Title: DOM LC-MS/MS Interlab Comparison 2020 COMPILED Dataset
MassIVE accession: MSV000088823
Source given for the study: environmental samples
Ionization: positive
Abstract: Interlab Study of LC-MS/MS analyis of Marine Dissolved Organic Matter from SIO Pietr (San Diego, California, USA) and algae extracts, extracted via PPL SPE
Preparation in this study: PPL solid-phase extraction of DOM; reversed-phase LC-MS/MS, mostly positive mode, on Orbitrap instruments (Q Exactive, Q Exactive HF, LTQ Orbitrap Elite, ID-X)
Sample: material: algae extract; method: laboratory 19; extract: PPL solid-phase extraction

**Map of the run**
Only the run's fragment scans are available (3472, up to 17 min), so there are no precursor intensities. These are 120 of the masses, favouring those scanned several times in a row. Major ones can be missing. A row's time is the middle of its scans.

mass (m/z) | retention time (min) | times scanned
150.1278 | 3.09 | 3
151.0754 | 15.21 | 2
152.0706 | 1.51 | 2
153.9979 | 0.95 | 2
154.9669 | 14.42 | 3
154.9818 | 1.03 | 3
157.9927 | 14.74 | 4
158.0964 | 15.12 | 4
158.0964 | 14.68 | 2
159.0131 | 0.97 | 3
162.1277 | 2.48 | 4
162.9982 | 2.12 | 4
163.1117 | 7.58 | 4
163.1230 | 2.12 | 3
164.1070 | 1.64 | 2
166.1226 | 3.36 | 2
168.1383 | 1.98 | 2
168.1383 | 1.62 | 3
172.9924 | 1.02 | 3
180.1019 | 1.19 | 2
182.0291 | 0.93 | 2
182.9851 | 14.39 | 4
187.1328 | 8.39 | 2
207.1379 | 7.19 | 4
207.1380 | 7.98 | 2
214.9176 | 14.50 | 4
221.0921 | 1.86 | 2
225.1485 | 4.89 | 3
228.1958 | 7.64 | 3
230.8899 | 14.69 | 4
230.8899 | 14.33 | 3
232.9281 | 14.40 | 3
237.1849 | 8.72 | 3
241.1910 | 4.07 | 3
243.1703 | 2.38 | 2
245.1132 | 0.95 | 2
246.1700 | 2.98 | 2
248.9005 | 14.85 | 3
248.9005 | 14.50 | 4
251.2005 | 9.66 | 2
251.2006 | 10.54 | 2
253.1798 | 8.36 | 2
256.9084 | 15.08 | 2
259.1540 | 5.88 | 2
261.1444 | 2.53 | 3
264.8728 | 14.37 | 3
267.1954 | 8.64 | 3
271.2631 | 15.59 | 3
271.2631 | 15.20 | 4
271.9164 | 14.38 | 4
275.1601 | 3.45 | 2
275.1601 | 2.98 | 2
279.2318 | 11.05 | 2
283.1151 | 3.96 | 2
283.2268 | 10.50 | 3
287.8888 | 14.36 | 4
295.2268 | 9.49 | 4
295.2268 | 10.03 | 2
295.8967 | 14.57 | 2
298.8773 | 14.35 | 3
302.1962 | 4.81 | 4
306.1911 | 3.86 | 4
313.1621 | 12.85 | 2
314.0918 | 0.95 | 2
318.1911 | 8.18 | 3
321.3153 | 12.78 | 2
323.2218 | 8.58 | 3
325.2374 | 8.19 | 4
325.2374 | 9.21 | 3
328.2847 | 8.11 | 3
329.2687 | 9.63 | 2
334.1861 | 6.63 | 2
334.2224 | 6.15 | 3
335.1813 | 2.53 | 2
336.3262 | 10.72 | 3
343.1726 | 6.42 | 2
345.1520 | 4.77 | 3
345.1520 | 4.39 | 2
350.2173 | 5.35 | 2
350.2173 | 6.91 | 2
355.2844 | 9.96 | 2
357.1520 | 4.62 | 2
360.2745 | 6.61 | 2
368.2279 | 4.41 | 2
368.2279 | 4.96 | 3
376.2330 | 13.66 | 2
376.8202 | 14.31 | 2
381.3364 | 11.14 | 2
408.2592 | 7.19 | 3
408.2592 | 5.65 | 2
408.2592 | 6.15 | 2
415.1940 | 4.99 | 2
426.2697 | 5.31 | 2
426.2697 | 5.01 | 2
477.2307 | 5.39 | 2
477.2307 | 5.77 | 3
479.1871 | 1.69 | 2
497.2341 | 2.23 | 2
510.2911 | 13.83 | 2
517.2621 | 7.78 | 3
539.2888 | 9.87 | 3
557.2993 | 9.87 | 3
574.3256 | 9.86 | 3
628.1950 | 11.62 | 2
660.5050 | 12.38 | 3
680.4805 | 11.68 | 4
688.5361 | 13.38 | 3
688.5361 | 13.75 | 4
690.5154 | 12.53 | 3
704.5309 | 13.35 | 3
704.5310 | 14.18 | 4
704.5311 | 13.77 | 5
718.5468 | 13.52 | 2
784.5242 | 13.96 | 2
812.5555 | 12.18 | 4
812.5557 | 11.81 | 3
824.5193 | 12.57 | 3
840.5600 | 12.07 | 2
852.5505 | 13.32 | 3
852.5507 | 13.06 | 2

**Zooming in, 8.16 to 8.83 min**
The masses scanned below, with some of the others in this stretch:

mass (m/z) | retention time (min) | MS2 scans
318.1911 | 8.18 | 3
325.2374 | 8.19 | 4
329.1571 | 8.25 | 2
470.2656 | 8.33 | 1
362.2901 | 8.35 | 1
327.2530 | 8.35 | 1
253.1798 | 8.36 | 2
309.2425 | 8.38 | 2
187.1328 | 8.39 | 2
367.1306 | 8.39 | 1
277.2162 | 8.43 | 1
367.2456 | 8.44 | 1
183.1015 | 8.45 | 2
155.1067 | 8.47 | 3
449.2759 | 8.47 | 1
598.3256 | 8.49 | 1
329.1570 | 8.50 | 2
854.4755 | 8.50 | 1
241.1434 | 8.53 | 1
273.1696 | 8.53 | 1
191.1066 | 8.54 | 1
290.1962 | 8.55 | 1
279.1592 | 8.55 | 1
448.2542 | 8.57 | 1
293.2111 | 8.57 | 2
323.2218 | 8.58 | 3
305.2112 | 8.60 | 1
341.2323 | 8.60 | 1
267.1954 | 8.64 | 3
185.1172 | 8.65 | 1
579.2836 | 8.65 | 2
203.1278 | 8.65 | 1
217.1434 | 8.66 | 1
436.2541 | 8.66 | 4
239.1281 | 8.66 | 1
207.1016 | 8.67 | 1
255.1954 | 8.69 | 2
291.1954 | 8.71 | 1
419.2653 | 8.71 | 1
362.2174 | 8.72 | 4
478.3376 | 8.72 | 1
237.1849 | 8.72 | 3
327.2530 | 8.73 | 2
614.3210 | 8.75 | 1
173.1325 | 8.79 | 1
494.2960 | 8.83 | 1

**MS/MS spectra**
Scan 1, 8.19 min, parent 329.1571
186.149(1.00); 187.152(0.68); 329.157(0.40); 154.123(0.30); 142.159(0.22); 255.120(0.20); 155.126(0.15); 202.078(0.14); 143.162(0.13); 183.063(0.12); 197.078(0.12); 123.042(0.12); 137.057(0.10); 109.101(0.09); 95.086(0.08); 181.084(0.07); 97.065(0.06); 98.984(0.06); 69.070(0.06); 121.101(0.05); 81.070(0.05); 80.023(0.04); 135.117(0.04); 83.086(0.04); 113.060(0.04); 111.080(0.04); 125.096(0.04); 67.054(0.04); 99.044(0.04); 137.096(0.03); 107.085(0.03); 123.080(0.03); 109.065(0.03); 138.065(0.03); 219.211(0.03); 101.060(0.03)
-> Best ion formula, uncertain: C14H26NaO7+. This scan alone may not settle the call. Some main peaks are unassigned, so the spectrum may be mixed.

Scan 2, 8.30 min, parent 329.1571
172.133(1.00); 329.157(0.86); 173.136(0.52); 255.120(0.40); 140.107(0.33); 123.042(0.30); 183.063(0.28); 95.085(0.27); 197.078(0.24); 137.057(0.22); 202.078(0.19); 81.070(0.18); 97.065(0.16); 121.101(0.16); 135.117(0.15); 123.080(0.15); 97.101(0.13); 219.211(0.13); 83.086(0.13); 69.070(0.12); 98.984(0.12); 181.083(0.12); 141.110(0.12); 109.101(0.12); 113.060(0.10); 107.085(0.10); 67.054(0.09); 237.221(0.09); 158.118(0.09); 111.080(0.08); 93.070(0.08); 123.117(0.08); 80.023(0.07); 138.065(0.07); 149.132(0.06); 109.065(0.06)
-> C14H26NaO7+; most likely C14H26O7 as [M+Na]+. No structure assigned. This scan alone may not settle the call. Confidence 0.76.
Peak formulas, by exact mass: 329.157: C14H26NaO7+ (precursor); 255.120: C11H20NaO5+; 197.078: C8H14NaO4+; 183.063: C7H12NaO4+; 181.083: C8H14NaO3+; 149.132: C11H17+; 137.057: C6H10NaO2+; 135.117: C10H15+; 123.042: C5H8NaO2+; 113.060: C6H9O2+; 111.080: C7H11O+; 109.101: C8H13+; 109.065: C7H9O+; 107.085: C8H11+; 97.101: C7H13+; 97.065: C6H9O+; 95.085: C7H11+; 93.070: C7H9+; 83.086: C6H11+; 81.070: C6H9+; 69.070: C5H9+; 67.054: C5H7+

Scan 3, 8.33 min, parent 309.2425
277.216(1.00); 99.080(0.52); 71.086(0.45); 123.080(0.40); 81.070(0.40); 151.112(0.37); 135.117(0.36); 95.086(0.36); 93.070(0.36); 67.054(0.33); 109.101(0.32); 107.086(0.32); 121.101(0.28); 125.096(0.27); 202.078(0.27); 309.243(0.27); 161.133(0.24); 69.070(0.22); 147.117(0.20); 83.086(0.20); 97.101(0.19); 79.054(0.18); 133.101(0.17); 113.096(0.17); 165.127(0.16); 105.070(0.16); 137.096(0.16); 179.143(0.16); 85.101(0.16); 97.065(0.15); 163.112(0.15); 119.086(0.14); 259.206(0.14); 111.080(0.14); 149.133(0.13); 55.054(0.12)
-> Tentatively the lipid FA 18:3;O methyl ester (C19H32O3, [M+H]+). Confidence 0.62.
Peak formulas, by exact mass: 309.243: C19H33O3+ (precursor); 277.216: C18H29O2+; 259.206: C18H27O+; 179.143: C12H19O+; 165.127: C11H17O+; 163.112: C11H15O+; 161.133: C12H17+; 151.112: C10H15O+; 149.133: C11H17+; 147.117: C11H15+; 135.117: C10H15+; 133.101: C10H13+; 119.086: C9H11+; 113.096: C7H13O+; 111.080: C7H11O+; 109.101: C8H13+; 107.086: C8H11+; 105.070: C8H9+; 99.080: C6H11O+; 97.101: C7H13+; 97.065: C6H9O+; 95.086: C7H11+; 93.070: C7H9+; 85.101: C6H13+; 83.086: C6H11+; 81.070: C6H9+; 79.054: C6H7+; 71.086: C5H11+; 69.070: C5H9+; 67.054: C5H7+; 55.054: C4H7+

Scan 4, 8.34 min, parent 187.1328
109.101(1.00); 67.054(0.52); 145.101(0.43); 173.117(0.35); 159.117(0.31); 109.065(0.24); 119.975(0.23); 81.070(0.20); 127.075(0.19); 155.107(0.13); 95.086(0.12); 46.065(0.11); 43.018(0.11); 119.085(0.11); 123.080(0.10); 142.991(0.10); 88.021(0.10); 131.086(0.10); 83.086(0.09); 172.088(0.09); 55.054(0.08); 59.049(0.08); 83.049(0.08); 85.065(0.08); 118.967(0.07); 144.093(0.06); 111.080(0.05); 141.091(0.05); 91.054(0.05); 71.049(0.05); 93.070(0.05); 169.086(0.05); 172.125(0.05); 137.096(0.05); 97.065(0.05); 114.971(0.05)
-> C10H19O3+; most likely C10H18O3 as [M+H]+. No structure assigned. Confidence 0.78.
Peak formulas, by exact mass: 173.117: C9H17O3+; 155.107: C9H15O2+; 141.091: C8H13O2+; 127.075: C7H11O2+; 119.085: C9H11+; 111.080: C7H11O+; 109.101: C8H13+; 109.065: C7H9O+; 97.065: C6H9O+; 95.086: C7H11+; 93.070: C7H9+; 91.054: C7H7+; 85.065: C5H9O+; 83.086: C6H11+; 83.049: C5H7O+; 81.070: C6H9+; 71.049: C4H7O+; 67.054: C5H7+; 59.049: C3H7O+; 55.054: C4H7+; 43.018: C2H3O+

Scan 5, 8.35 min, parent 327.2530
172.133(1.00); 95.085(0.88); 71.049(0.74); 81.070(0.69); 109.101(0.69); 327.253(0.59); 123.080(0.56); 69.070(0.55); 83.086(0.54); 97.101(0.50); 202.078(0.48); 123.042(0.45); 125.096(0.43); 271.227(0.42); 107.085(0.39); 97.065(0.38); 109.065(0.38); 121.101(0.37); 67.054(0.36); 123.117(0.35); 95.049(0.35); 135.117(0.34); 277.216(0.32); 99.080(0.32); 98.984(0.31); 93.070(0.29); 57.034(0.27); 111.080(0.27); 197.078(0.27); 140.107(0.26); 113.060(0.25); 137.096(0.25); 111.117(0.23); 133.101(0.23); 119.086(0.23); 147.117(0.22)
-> C19H35O4+; most likely C19H34O4 as [M+H]+. No structure assigned. Confidence 0.79.
Peak formulas, by exact mass: 327.253: C19H35O4+ (precursor); 277.216: C18H29O2+; 271.227: C16H31O3+; 147.117: C11H15+; 135.117: C10H15+; 133.101: C10H13+; 119.086: C9H11+; 113.060: C6H9O2+; 111.117: C8H15+; 111.080: C7H11O+; 109.101: C8H13+; 109.065: C7H9O+; 107.085: C8H11+; 99.080: C6H11O+; 97.101: C7H13+; 97.065: C6H9O+; 95.085: C7H11+; 95.049: C6H7O+; 93.070: C7H9+; 83.086: C6H11+; 81.070: C6H9+; 71.049: C4H7O+; 69.070: C5H9+; 67.054: C5H7+; 57.034: C3H5O+
Structure candidates for C19H34O4 [M+H]+, most likely first: CCCCC(CC)CC1(CC)C=C(CC)C(CC(=O)OC)OO1 0.05; 4-hydroxy-5-methoxy-5-methyl-3-tridecylideneoxolan-2-one, CCCCCCCCCCCCC=C1C(=O)OC(C)(OC)C1O 0.03; other 0.92

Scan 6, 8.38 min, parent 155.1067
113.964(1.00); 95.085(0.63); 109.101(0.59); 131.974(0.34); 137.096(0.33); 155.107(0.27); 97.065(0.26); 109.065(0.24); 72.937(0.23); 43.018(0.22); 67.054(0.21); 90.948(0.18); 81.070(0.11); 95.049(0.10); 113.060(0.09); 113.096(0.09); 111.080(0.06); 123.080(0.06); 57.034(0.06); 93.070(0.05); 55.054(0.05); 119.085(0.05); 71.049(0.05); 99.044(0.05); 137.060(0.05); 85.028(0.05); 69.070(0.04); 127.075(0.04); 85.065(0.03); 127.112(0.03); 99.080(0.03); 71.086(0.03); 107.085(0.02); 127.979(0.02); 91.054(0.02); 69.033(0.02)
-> The ion is C9H15O2+. Confidence 1.00.
Peak formulas, by exact mass: 155.107: C9H15O2+ (precursor); 119.085: C9H11+; 113.096: C7H13O+; 113.060: C6H9O2+; 111.080: C7H11O+; 109.101: C8H13+; 109.065: C7H9O+; 99.044: C5H7O2+; 97.065: C6H9O+; 95.085: C7H11+; 95.049: C6H7O+; 93.070: C7H9+; 85.028: C4H5O2+; 81.070: C6H9+; 71.049: C4H7O+; 69.070: C5H9+; 67.054: C5H7+; 57.034: C3H5O+; 55.054: C4H7+; 43.018: C2H3O+
Structure candidates, most likely first: 5-pentyl-3H-furan-2-one, CCCCCC1=CCC(=O)O1 as [M+H]+ 0.09; 4-oxononanoic acid, CCCCCC(=O)CCC(=O)O as [M+H-H2O]+ 0.06; other 0.85

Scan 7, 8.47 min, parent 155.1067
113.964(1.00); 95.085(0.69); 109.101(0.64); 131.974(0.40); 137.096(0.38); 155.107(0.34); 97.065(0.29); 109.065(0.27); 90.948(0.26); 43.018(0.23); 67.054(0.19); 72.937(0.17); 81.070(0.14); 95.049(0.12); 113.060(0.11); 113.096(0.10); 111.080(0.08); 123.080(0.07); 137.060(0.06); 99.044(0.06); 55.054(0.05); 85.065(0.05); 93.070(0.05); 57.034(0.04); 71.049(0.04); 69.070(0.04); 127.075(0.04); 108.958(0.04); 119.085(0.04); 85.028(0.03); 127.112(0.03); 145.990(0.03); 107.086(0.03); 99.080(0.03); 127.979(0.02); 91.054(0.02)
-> C9H15O2+; most likely C9H14O2 as [M+H]+. No structure assigned. Confidence 0.83.
Peak formulas, by exact mass: 155.107: C9H15O2+ (precursor); 113.096: C7H13O+; 113.060: C6H9O2+; 111.080: C7H11O+; 109.101: C8H13+; 109.065: C7H9O+; 99.044: C5H7O2+; 97.065: C6H9O+; 95.085: C7H11+; 95.049: C6H7O+; 93.070: C7H9+; 85.065: C5H9O+; 81.070: C6H9+; 71.049: C4H7O+; 69.070: C5H9+; 67.054: C5H7+; 57.034: C3H5O+; 55.054: C4H7+; 43.018: C2H3O+
Structure candidates for C9H14O2 [M+H]+, most likely first: 4-Oxo-2-nonenal, CCCCCC(=O)C=CC=O 0.10; 5-pentyl-3H-furan-2-one, CCCCCC1=CCC(=O)O1 0.10; 2-propan-2-ylcyclohexane-1,4-dione, CC(C)C1CC(=O)CCC1=O 0.03; other 0.77

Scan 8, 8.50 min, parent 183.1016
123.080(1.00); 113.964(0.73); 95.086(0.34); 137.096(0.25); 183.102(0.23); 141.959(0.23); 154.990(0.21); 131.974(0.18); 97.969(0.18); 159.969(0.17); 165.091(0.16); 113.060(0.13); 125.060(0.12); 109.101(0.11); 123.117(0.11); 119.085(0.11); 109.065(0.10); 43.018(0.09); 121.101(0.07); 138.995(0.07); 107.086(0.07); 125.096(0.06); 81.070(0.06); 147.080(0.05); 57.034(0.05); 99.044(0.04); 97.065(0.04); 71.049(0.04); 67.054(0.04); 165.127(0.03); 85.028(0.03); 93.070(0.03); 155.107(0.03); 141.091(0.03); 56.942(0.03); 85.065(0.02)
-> C10H15O3+; most likely C10H14O3 as [M+H]+. No structure assigned. Confidence 0.85.
Peak formulas, by exact mass: 183.102: C10H15O3+ (precursor); 165.091: C10H13O2+; 147.080: C10H11O+; 125.060: C7H9O2+; 119.085: C9H11+; 113.060: C6H9O2+; 109.101: C8H13+; 109.065: C7H9O+; 107.086: C8H11+; 99.044: C5H7O2+; 97.065: C6H9O+; 95.086: C7H11+; 81.070: C6H9+; 71.049: C4H7O+; 57.034: C3H5O+; 43.018: C2H3O+

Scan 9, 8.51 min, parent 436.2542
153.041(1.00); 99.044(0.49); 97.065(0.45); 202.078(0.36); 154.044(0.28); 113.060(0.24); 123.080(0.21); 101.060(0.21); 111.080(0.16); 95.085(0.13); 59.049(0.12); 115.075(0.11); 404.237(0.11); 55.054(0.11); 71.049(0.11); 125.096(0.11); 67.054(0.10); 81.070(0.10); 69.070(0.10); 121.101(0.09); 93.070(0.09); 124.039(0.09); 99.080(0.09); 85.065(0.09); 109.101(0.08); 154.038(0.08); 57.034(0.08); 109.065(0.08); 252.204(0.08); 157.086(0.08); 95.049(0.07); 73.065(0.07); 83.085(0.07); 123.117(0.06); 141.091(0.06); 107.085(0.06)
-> C20H38NO9+; most likely C20H34O9 as [M+NH4]+. No structure assigned. Confidence 0.89.
Peak formulas, by exact mass: 157.086: C8H13O3+; 141.091: C8H13O2+; 115.075: C6H11O2+; 113.060: C6H9O2+; 111.080: C7H11O+; 109.101: C8H13+; 109.065: C7H9O+; 107.085: C8H11+; 101.060: C5H9O2+; 99.080: C6H11O+; 99.044: C5H7O2+; 97.065: C6H9O+; 95.085: C7H11+; 95.049: C6H7O+; 93.070: C7H9+; 85.065: C5H9O+; 83.085: C6H11+; 81.070: C6H9+; 73.065: C4H9O+; 71.049: C4H7O+; 69.070: C5H9+; 67.054: C5H7+; 59.049: C3H7O+; 57.034: C3H5O+; 55.054: C4H7+

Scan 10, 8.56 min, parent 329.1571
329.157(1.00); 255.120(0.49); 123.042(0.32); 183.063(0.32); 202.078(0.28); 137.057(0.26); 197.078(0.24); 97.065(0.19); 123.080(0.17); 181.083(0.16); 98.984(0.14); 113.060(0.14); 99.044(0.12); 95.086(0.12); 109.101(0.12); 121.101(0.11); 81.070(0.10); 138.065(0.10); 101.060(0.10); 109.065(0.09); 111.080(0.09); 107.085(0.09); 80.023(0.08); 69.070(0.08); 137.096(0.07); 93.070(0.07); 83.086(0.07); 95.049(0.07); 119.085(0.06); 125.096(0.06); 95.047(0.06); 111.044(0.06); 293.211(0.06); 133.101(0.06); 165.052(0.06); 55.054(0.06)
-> C14H26NaO7+; most likely C14H26O7 as [M+Na]+. No structure assigned. Confidence 0.80.
Peak formulas, by exact mass: 329.157: C14H26NaO7+ (precursor); 255.120: C11H20NaO5+; 197.078: C8H14NaO4+; 183.063: C7H12NaO4+; 181.083: C8H14NaO3+; 165.052: C7H10NaO3+; 137.057: C6H10NaO2+; 133.101: C10H13+; 123.042: C5H8NaO2+; 119.085: C9H11+; 113.060: C6H9O2+; 111.080: C7H11O+; 111.044: C6H7O2+; 109.101: C8H13+; 109.065: C7H9O+; 107.085: C8H11+; 101.060: C5H9O2+; 99.044: C5H7O2+; 97.065: C6H9O+; 95.086: C7H11+; 95.049: C6H7O+; 95.047: C4H8NaO+; 93.070: C7H9+; 83.086: C6H11+; 81.070: C6H9+; 69.070: C5H9+; 55.054: C4H7+

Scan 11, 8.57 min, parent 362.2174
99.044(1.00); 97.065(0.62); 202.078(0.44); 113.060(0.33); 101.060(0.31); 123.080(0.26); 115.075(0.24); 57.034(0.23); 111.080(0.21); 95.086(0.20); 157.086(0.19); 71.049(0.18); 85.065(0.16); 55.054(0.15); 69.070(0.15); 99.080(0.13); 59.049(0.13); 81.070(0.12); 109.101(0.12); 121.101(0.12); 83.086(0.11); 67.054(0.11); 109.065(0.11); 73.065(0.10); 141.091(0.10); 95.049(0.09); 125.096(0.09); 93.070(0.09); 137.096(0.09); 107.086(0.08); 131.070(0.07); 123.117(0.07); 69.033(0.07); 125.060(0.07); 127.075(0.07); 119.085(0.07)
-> Best ion formula, uncertain: C17H32NO7+. Confidence 0.63.
Peak formulas, by exact mass: 157.086: C8H13O3+; 141.091: C8H13O2+; 131.070: C6H11O3+; 127.075: C7H11O2+; 125.060: C7H9O2+; 119.085: C9H11+; 115.075: C6H11O2+; 113.060: C6H9O2+; 111.080: C7H11O+; 109.101: C8H13+; 109.065: C7H9O+; 107.086: C8H11+; 101.060: C5H9O2+; 99.080: C6H11O+; 99.044: C5H7O2+; 97.065: C6H9O+; 95.086: C7H11+; 95.049: C6H7O+; 93.070: C7H9+; 85.065: C5H9O+; 83.086: C6H11+; 81.070: C6H9+; 73.065: C4H9O+; 71.049: C4H7O+; 69.070: C5H9+; 69.033: C4H5O+; 67.054: C5H7+; 59.049: C3H7O+; 57.034: C3H5O+; 55.054: C4H7+
Structure candidates for C17H28O7 [M+NH4]+, most likely first: Monic acid A, CC(=CC(=O)O)CC1OCC(CC2OC2C(C)C(C)O)C(O)C1O 0.15; CC(=CC(=O)O)C(O)C1OCC(CC=CC(C)C(C)O)C(O)C1O 0.05; other 0.80

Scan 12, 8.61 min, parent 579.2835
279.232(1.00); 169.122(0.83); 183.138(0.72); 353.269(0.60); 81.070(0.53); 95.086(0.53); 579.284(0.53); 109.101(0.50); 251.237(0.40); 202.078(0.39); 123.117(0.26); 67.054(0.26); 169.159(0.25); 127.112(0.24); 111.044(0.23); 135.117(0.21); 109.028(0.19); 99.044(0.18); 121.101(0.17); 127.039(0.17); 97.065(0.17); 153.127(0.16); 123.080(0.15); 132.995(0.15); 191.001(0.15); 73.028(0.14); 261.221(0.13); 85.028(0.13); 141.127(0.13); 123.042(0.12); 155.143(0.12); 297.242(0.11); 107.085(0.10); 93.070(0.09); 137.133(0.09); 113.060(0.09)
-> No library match. Formula candidates: C27H47O11S+, score 0.78; C27H49O9P2+, score 0.09. The first would be C27H46O11S as [M+H]+. Assuming C27H47O11S+: peaks explained: 353.269 C21H37O4+, 297.242 C18H33O3+, 279.232 C18H31O2+, 261.221 C18H29O+, 251.237 C17H31O+, 191.001 C6H7O5S+, 183.138 C11H19O2+, 169.159 C11H21O+, 169.122 C10H17O2+, 155.143 C10H19O+, 153.127 C10H17O+, 141.127 C9H17O+, 137.133 C10H17+, 135.117 C10H15+, 132.995 C4H5O3S+, 127.112 C8H15O+, 127.039 C6H7O3+, 113.060 C6H9O2+, 111.044 C6H7O2+, 109.101 C8H13+, 109.028 C6H5O2+, 107.085 C8H11+, 99.044 C5H7O2+, 97.065 C6H9O+, 95.086 C7H11+, 93.070 C7H9+, 85.028 C4H5O2+, 81.070 C6H9+, 73.028 C3H5O2+, 67.054 C5H7+.

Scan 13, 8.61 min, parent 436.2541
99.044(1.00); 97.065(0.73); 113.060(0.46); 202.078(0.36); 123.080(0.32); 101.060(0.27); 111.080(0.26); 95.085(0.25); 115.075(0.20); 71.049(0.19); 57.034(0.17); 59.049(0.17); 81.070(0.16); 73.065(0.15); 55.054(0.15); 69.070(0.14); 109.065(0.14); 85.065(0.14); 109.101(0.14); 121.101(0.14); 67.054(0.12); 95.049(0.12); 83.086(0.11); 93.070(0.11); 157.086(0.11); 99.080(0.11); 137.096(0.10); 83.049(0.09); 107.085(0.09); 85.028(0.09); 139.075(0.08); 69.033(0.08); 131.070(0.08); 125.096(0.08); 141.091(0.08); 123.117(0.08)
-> C20H38NO9+; most likely C20H34O9 as [M+NH4]+. No structure assigned. Confidence 0.85.
Peak formulas, by exact mass: 157.086: C8H13O3+; 141.091: C8H13O2+; 139.075: C8H11O2+; 131.070: C6H11O3+; 115.075: C6H11O2+; 113.060: C6H9O2+; 111.080: C7H11O+; 109.101: C8H13+; 109.065: C7H9O+; 107.085: C8H11+; 101.060: C5H9O2+; 99.080: C6H11O+; 99.044: C5H7O2+; 97.065: C6H9O+; 95.085: C7H11+; 95.049: C6H7O+; 93.070: C7H9+; 85.065: C5H9O+; 85.028: C4H5O2+; 83.086: C6H11+; 83.049: C5H7O+; 81.070: C6H9+; 73.065: C4H9O+; 71.049: C4H7O+; 69.070: C5H9+; 69.033: C4H5O+; 67.054: C5H7+; 59.049: C3H7O+; 57.034: C3H5O+; 55.054: C4H7+

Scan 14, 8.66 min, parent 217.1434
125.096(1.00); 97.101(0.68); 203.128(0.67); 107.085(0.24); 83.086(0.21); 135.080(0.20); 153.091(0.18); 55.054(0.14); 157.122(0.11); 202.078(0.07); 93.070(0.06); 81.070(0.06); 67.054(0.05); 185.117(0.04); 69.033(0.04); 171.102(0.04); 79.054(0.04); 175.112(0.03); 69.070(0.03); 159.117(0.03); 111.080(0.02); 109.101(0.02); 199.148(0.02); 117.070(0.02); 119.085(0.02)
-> [M+H]+ of C11H20O4, probably Dimethyl azelate, COC(=O)CCCCCCCC(=O)OC. Confidence 0.71. Likely class: Fatty Acyls.
Peak formulas, by exact mass: 203.128: C10H19O4+; 185.117: C10H17O3+; 157.122: C9H17O2+; 153.091: C9H13O2+; 135.080: C9H11O+; 107.085: C8H11+; 97.101: C7H13+; 93.070: C7H9+; 83.086: C6H11+; 81.070: C6H9+; 67.054: C5H7+; 55.054: C4H7+
Structure candidates for C11H20O4 [M+H]+, most likely first: Dimethyl azelate, COC(=O)CCCCCCCC(=O)OC 0.71; 10-Methoxy-10-oxodecanoic acid, COC(=O)CCCCCCCCC(=O)O 0.04; other 0.25

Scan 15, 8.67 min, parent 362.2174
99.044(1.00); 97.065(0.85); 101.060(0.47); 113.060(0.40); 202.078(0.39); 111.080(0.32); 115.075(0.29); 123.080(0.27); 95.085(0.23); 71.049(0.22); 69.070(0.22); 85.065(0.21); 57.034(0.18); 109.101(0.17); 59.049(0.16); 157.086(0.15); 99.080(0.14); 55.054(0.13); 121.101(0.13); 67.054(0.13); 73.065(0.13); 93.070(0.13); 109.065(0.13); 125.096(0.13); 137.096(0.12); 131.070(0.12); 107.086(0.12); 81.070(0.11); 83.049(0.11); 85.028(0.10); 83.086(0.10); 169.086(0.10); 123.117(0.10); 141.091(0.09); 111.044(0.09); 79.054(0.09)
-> Best ion formula, uncertain: C17H32NO7+. Confidence 0.81.
Peak formulas, by exact mass: 169.086: C9H13O3+; 157.086: C8H13O3+; 141.091: C8H13O2+; 131.070: C6H11O3+; 115.075: C6H11O2+; 113.060: C6H9O2+; 111.080: C7H11O+; 111.044: C6H7O2+; 109.101: C8H13+; 109.065: C7H9O+; 107.086: C8H11+; 101.060: C5H9O2+; 99.080: C6H11O+; 99.044: C5H7O2+; 97.065: C6H9O+; 95.085: C7H11+; 93.070: C7H9+; 85.065: C5H9O+; 85.028: C4H5O2+; 83.086: C6H11+; 83.049: C5H7O+; 81.070: C6H9+; 79.054: C6H7+; 73.065: C4H9O+; 71.049: C4H7O+; 69.070: C5H9+; 67.054: C5H7+; 59.049: C3H7O+; 57.034: C3H5O+; 55.054: C4H7+

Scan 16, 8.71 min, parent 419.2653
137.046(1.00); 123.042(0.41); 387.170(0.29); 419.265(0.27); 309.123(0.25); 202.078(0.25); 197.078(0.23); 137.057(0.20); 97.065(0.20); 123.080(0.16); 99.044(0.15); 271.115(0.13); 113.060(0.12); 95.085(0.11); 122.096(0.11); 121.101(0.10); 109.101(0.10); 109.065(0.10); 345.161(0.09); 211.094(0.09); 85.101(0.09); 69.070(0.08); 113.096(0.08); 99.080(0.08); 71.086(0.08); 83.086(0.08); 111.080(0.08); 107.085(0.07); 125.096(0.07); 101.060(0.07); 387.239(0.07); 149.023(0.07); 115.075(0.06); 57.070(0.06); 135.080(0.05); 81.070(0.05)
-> C22H35N4O4+; most likely C22H34N4O4 as [M+H]+. No structure assigned. This scan alone may not settle the call. Confidence 0.80.
Peak formulas, by exact mass: 419.265: C22H35N4O4+ (precursor); 387.239: C21H31N4O3+; 149.023: C8H5O3+; 137.046: C5H5N4O+; 135.080: C9H11O+; 122.096: C8H12N+; 115.075: C6H11O2+; 113.096: C7H13O+; 113.060: C6H9O2+; 111.080: C7H11O+; 109.101: C8H13+; 109.065: C7H9O+; 107.085: C8H11+; 101.060: C5H9O2+; 99.080: C6H11O+; 99.044: C5H7O2+; 97.065: C6H9O+; 95.085: C7H11+; 85.101: C6H13+; 83.086: C6H11+; 81.070: C6H9+; 71.086: C5H11+; 69.070: C5H9+; 57.070: C4H9+

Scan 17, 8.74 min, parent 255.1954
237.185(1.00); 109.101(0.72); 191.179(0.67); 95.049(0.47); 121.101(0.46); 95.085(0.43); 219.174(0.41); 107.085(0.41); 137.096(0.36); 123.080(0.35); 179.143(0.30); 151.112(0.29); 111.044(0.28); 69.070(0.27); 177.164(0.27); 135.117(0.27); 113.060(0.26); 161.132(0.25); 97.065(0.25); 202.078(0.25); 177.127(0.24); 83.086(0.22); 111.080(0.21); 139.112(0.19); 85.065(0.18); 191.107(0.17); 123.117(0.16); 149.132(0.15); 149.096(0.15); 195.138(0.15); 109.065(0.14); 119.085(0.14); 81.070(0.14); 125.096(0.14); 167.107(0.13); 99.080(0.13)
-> The ion is C15H27O3+. Confidence 1.00.
Peak formulas, by exact mass: 237.185: C15H25O2+; 219.174: C15H23O+; 195.138: C12H19O2+; 191.179: C14H23+; 179.143: C12H19O+; 177.164: C13H21+; 177.127: C12H17O+; 167.107: C10H15O2+; 161.132: C12H17+; 151.112: C10H15O+; 149.132: C11H17+; 139.112: C9H15O+; 135.117: C10H15+; 119.085: C9H11+; 113.060: C6H9O2+; 111.080: C7H11O+; 111.044: C6H7O2+; 109.101: C8H13+; 109.065: C7H9O+; 107.085: C8H11+; 99.080: C6H11O+; 97.065: C6H9O+; 95.085: C7H11+; 95.049: C6H7O+; 85.065: C5H9O+; 83.086: C6H11+; 81.070: C6H9+; 69.070: C5H9+

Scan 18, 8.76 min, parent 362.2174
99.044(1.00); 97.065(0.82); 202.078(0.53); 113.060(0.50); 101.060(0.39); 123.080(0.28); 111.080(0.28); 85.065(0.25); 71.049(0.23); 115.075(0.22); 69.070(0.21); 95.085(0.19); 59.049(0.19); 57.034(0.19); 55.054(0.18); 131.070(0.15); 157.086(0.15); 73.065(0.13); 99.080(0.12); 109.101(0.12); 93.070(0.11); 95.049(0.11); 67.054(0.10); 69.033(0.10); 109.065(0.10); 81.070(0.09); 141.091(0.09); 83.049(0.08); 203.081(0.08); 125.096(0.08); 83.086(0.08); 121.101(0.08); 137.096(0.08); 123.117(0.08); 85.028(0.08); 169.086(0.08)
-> C17H32NO7+; most likely C17H28O7 as [M+NH4]+. No structure assigned. This scan alone may not settle the call. Confidence 0.87.
Peak formulas, by exact mass: 169.086: C9H13O3+; 157.086: C8H13O3+; 141.091: C8H13O2+; 131.070: C6H11O3+; 115.075: C6H11O2+; 113.060: C6H9O2+; 111.080: C7H11O+; 109.101: C8H13+; 109.065: C7H9O+; 101.060: C5H9O2+; 99.080: C6H11O+; 99.044: C5H7O2+; 97.065: C6H9O+; 95.085: C7H11+; 95.049: C6H7O+; 93.070: C7H9+; 85.065: C5H9O+; 85.028: C4H5O2+; 83.086: C6H11+; 83.049: C5H7O+; 81.070: C6H9+; 73.065: C4H9O+; 71.049: C4H7O+; 69.070: C5H9+; 69.033: C4H5O+; 67.054: C5H7+; 59.049: C3H7O+; 57.034: C3H5O+; 55.054: C4H7+

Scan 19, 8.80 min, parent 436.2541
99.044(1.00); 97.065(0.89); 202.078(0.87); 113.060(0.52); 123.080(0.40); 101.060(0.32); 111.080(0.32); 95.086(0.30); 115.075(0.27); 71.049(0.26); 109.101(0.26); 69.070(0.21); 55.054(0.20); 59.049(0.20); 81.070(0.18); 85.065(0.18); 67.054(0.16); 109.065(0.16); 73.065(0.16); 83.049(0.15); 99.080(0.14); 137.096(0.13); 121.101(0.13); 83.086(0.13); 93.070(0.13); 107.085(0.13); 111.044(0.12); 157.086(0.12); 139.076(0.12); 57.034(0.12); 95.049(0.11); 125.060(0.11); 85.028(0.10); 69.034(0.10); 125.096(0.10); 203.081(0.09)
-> C20H38NO9+; most likely C20H34O9 as [M+NH4]+. No structure assigned. Confidence 0.92.
Peak formulas, by exact mass: 157.086: C8H13O3+; 139.076: C8H11O2+; 125.060: C7H9O2+; 115.075: C6H11O2+; 113.060: C6H9O2+; 111.080: C7H11O+; 111.044: C6H7O2+; 109.101: C8H13+; 109.065: C7H9O+; 107.085: C8H11+; 101.060: C5H9O2+; 99.080: C6H11O+; 99.044: C5H7O2+; 97.065: C6H9O+; 95.086: C7H11+; 95.049: C6H7O+; 93.070: C7H9+; 85.065: C5H9O+; 85.028: C4H5O2+; 83.086: C6H11+; 83.049: C5H7O+; 81.070: C6H9+; 73.065: C4H9O+; 71.049: C4H7O+; 69.070: C5H9+; 69.034: C4H5O+; 67.054: C5H7+; 59.049: C3H7O+; 57.034: C3H5O+; 55.054: C4H7+

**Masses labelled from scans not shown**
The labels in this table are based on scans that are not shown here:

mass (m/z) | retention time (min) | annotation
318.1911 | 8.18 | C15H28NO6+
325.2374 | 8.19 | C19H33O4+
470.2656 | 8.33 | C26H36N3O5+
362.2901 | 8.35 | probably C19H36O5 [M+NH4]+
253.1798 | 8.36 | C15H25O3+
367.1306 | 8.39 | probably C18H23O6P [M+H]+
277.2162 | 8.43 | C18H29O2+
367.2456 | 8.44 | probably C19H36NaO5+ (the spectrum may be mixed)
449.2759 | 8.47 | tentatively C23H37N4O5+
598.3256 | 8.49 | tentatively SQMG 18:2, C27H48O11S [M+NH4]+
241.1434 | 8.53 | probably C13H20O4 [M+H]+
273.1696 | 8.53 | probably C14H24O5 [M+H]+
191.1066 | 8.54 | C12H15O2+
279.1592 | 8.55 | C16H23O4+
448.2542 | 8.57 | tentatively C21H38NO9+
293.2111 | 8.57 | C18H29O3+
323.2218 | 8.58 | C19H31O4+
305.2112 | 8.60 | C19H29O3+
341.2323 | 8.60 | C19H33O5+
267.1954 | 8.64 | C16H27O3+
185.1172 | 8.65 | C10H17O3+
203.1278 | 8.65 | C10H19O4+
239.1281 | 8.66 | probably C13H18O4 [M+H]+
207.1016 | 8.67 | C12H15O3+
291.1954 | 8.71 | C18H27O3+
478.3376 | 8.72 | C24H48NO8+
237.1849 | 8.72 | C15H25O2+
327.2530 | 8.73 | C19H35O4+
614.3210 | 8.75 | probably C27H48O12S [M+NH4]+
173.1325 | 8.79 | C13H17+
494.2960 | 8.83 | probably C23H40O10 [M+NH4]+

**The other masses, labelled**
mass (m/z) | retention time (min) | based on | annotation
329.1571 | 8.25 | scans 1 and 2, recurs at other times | probably C14H26O7 [M+Na]+ (perhaps background, or a peak's tail)
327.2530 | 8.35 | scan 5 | probably C19H34O4 [M+H]+
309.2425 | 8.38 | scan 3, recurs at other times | tentatively FA 18:3;O methyl ester, C19H32O3 [M+H]+ (perhaps background, or a peak's tail)
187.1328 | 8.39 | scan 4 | probably C10H18O3 [M+H]+
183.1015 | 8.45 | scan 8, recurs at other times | probably C10H14O3 [M+H]+ (perhaps background, or a peak's tail)
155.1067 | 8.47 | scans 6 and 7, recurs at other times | probably C9H14O2 [M+H]+ (perhaps background, or a peak's tail)
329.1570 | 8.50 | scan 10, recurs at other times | probably C14H26O7 [M+Na]+ (perhaps background, or a peak's tail)
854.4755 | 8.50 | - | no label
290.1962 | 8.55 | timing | probably [M+NH4]+ of the molecule that gives 273.1696 (C14H24O5)
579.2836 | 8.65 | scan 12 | no label
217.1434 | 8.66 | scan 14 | likely Dimethyl azelate, C11H20O4 [M+H]+
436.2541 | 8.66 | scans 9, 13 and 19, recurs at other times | probably C20H34O9 [M+NH4]+ (perhaps background, or a peak's tail)
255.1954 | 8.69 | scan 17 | C15H27O3+
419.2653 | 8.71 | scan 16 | probably C22H34N4O4 [M+H]+
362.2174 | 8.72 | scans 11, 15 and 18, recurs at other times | probably C17H28O7 [M+NH4]+ (perhaps background, or a peak's tail)

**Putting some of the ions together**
- At 8.53 min, 2 masses probably come from one molecule, C14H24O5: 273.1696 [M+H]+ and 290.1962 [M+NH4]+.